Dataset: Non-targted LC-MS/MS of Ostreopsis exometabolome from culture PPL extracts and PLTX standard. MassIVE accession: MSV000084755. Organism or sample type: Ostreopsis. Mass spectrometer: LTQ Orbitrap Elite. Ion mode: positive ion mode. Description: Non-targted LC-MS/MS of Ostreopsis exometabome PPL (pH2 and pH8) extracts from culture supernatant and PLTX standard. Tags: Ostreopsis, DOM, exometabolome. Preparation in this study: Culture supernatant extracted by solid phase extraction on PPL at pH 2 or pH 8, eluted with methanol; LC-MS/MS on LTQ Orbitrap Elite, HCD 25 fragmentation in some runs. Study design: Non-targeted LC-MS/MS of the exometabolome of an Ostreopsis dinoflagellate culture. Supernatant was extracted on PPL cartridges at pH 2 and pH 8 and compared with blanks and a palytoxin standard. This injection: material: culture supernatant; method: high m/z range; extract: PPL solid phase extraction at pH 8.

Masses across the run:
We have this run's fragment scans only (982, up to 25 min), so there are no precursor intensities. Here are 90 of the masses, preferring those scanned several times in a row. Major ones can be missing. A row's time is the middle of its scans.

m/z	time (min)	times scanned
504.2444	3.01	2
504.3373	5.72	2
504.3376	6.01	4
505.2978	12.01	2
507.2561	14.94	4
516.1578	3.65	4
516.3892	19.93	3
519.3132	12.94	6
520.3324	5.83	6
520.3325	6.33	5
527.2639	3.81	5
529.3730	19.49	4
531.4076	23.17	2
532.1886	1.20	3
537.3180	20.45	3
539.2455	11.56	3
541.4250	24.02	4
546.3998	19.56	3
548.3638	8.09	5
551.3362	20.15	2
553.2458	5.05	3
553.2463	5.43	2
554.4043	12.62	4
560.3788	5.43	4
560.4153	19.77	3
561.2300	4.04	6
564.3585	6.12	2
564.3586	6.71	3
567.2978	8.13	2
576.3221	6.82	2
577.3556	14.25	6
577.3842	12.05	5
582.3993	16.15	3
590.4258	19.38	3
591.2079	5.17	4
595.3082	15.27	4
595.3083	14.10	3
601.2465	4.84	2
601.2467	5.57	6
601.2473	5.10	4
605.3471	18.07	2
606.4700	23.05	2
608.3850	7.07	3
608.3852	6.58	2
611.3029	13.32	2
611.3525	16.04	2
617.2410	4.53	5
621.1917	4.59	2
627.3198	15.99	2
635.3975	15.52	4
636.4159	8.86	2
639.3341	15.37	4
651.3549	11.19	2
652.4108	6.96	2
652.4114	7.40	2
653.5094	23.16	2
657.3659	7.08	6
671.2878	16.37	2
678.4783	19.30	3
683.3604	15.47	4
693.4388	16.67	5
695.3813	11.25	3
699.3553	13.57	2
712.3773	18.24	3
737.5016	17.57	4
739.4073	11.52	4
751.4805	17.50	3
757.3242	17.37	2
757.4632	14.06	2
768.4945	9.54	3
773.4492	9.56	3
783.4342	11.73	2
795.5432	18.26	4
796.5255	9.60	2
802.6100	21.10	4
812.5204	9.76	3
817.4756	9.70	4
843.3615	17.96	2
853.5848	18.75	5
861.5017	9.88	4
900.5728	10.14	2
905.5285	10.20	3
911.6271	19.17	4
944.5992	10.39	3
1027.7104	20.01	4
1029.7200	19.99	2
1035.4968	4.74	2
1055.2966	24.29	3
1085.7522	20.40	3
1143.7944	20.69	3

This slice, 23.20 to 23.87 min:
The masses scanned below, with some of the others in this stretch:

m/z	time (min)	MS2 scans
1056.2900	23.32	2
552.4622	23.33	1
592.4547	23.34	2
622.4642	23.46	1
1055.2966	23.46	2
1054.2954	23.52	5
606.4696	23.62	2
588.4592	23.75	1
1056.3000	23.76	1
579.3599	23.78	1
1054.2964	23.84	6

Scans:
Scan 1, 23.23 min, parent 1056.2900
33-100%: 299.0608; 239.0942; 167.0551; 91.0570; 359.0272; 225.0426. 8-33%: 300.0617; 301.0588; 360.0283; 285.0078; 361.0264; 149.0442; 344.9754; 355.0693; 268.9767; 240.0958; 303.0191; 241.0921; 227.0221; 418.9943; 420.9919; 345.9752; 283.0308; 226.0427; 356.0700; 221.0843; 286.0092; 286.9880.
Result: Reads as siloxane background ion. Estimated probability 0.95.

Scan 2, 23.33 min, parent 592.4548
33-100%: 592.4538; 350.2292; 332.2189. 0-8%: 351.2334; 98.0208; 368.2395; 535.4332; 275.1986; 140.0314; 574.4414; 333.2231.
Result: Candidate ion formulas, none certain: C33H63NNaO6+ 0.11. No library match.

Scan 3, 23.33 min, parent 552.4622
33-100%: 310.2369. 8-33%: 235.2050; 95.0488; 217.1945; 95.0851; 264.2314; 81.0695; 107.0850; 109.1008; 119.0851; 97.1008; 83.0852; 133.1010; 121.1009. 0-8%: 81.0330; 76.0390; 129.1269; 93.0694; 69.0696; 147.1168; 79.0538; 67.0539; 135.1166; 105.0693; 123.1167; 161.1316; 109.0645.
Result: Composition C33H62NO5+; not identified further. Estimated probability 1.00. Likely class: Carboxylic acids and derivatives.
Peak formulas, by exact mass: 310.2369 C18H32NO3+; 264.2314 C17H30NO+; 235.2050 C16H27O+; 217.1945 C16H25+; 161.1316 C12H17+; 147.1168 C11H15+; 135.1166 C10H15+; 133.1010 C10H13+; 129.1269 C8H17O+; 123.1167 C9H15+; 121.1009 C9H13+; 119.0851 C9H11+; 109.1008 C8H13+; 109.0645 C7H9O+; 107.0850 C8H11+; 105.0693 C8H9+; 97.1008 C7H13+; 95.0851 C7H11+; 95.0488 C6H7O+; 93.0694 C7H9+; 83.0852 C6H11+; 81.0695 C6H9+; 81.0330 C5H5O+; 79.0538 C6H7+; 76.0390 C2H6NO2+; 69.0696 C5H9+; 67.0539 C5H7+

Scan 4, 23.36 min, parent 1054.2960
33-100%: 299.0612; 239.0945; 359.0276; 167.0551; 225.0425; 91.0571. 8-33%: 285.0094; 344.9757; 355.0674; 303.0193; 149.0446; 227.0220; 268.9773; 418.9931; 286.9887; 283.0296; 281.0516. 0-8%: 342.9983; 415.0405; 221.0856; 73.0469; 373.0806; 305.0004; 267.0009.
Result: Reads as siloxane background ion. Estimated probability 0.95.

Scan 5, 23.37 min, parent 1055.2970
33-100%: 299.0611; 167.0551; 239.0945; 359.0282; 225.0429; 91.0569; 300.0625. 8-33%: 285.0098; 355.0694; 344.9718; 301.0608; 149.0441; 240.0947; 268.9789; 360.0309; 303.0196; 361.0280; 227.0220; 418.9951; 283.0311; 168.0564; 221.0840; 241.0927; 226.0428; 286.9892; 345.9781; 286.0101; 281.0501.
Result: Reads as siloxane background ion. Estimated probability 0.95.

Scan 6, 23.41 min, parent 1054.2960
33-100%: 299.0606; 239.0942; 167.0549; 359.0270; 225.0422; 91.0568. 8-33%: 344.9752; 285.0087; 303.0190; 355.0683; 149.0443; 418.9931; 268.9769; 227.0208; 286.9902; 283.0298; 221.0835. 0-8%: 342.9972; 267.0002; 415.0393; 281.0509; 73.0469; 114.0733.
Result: Reads as siloxane background ion. Estimated probability 0.95.

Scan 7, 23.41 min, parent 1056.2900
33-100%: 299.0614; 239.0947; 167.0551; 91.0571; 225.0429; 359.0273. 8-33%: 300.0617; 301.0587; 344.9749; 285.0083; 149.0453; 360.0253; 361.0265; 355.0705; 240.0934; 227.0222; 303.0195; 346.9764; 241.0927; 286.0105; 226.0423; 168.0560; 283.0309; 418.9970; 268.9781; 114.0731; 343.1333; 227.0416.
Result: Reads as siloxane background ion. Estimated probability 0.95.

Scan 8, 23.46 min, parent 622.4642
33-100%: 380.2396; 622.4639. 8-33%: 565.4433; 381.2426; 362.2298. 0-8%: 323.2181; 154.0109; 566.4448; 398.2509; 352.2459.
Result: Ion formula probably C34H65NNaO7+. Estimated probability 0.60.
Peak formulas, by exact mass: 622.4639 C34H65NNaO7+ (precursor); 398.2509 C19H37NNaO6+; 380.2396 C19H35NNaO5+; 362.2298 C19H33NNaO4+; 323.2181 C17H32NaO4+; 154.0109 C4H5NNaO4+

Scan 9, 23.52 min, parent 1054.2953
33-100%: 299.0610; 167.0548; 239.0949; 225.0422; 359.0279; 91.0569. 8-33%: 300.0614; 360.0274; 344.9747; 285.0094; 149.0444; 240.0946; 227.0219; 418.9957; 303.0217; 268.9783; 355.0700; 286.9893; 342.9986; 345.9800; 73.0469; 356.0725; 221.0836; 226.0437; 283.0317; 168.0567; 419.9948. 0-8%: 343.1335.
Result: Reads as siloxane background ion. Estimated probability 0.95.

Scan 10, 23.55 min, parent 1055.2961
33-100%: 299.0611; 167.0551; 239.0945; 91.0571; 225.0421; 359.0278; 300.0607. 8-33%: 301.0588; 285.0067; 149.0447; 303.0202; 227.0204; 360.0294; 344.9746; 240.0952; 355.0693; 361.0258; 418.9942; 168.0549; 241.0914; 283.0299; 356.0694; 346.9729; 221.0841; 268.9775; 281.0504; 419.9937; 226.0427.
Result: Reads as siloxane background ion. Estimated probability 0.95.

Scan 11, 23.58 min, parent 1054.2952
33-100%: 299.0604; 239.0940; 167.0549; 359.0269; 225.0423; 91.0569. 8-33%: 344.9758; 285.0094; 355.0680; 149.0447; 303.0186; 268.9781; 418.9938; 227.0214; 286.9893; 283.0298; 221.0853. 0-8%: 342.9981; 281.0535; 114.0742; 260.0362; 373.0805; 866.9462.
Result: Reads as siloxane background ion. Estimated probability 0.95.

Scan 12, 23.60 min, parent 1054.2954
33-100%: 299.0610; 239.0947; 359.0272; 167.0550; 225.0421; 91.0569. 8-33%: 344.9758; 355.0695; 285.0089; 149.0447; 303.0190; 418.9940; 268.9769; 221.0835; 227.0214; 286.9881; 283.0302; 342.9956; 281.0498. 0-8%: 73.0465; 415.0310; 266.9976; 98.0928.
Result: Reads as siloxane background ion. Estimated probability 0.95.

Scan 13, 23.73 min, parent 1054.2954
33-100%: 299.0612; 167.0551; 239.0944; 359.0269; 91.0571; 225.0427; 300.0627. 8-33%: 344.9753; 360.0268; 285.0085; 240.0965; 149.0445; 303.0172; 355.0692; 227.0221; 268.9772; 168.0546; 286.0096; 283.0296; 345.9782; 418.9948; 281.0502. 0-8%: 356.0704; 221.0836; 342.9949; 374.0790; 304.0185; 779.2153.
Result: Reads as siloxane background ion. Estimated probability 0.95.

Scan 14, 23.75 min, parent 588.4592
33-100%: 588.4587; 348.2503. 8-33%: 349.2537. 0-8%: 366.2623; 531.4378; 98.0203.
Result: Likely formula C34H63NO5 ([M+Na]+, ion C34H63NNaO5+). Estimated probability 0.98. Likely class: Carboxylic acids and derivatives.
Ranked candidates for C34H63NO5 [M+Na]+: 0.19 CC(C)CCCCCCCC=CCCC(=O)OC(CCCCCCCCCCCC(C)C)CC(=O)NCC(=O)O; 0.18 CCCCCC=CCCCCCCCC(=O)OC(CCCCCCCC)CCCCCCCC(=O)NCC(=O)O; 0.03 CCCCCC=CCCCCCCCC(=O)OC(CCCCCCCCC)CCCCCCC(=O)NCC(=O)O (in silico); 0.60 something else
Peak formulas, by exact mass: 588.4587 C34H63NNaO5+ (precursor); 348.2503 C19H35NNaO3+; 98.0203 C2H5NNaO2+

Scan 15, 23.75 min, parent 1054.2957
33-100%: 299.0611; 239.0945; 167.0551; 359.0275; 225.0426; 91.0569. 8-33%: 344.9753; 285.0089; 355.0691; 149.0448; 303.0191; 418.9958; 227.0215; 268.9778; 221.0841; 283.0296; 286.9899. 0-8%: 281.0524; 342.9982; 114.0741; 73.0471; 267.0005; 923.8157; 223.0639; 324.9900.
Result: Reads as siloxane background ion. Estimated probability 0.95.

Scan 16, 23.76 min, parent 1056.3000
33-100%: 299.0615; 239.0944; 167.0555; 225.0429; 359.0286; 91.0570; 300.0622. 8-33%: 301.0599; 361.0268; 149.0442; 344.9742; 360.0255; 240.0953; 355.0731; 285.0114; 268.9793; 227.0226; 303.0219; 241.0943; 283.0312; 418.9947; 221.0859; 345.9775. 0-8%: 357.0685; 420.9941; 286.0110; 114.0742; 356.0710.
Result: Reads as siloxane background ion. Estimated probability 0.95.

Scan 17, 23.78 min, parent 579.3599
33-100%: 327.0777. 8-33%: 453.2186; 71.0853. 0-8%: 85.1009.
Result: Likely formula C36H51O4P ([M+H]+, ion C36H52O4P+). Estimated probability 0.97. Likely class: Organic phosphoric acids and derivatives.
Ranked candidates for C36H51O4P [M+H]+: 0.05 bis(4-nonylphenyl) phenyl phosphate, CCCCCCCCCc1ccc(OP(=O)(Oc2ccccc2)Oc2ccc(CCCCCCCCC)cc2)cc1; 0.05 bis(2-nonylphenyl) phenyl phosphate, CCCCCCCCCc1ccccc1OP(=O)(Oc1ccccc1)Oc1ccccc1CCCCCCCCC; 0.90 something else
Peak formulas, by exact mass: 453.2186 C27H34O4P+ loss of C9H18; 327.0777 C18H16O4P+; 85.1009 C6H13+; 71.0853 C5H11+

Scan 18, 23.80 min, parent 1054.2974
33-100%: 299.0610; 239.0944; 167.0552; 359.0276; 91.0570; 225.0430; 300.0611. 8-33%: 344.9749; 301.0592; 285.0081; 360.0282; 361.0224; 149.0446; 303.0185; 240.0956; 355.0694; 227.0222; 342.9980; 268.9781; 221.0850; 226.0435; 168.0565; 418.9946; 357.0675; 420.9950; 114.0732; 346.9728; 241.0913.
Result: Reads as siloxane background ion. Estimated probability 0.95.

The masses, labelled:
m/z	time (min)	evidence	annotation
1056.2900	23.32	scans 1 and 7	probably a siloxane background ion
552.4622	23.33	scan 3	C33H62NO5+
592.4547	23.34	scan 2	unassigned
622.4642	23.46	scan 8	tentatively C34H65NNaO7+
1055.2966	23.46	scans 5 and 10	probably a siloxane background ion
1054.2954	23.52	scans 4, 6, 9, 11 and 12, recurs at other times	probably a siloxane background ion (perhaps background, or a peak's tail)
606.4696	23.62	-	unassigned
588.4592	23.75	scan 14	probably C34H63NO5 [M+Na]+
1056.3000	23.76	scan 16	probably a siloxane background ion
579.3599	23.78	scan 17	probably C36H51O4P [M+H]+
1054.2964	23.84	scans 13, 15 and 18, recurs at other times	probably a siloxane background ion (perhaps background, or a peak's tail)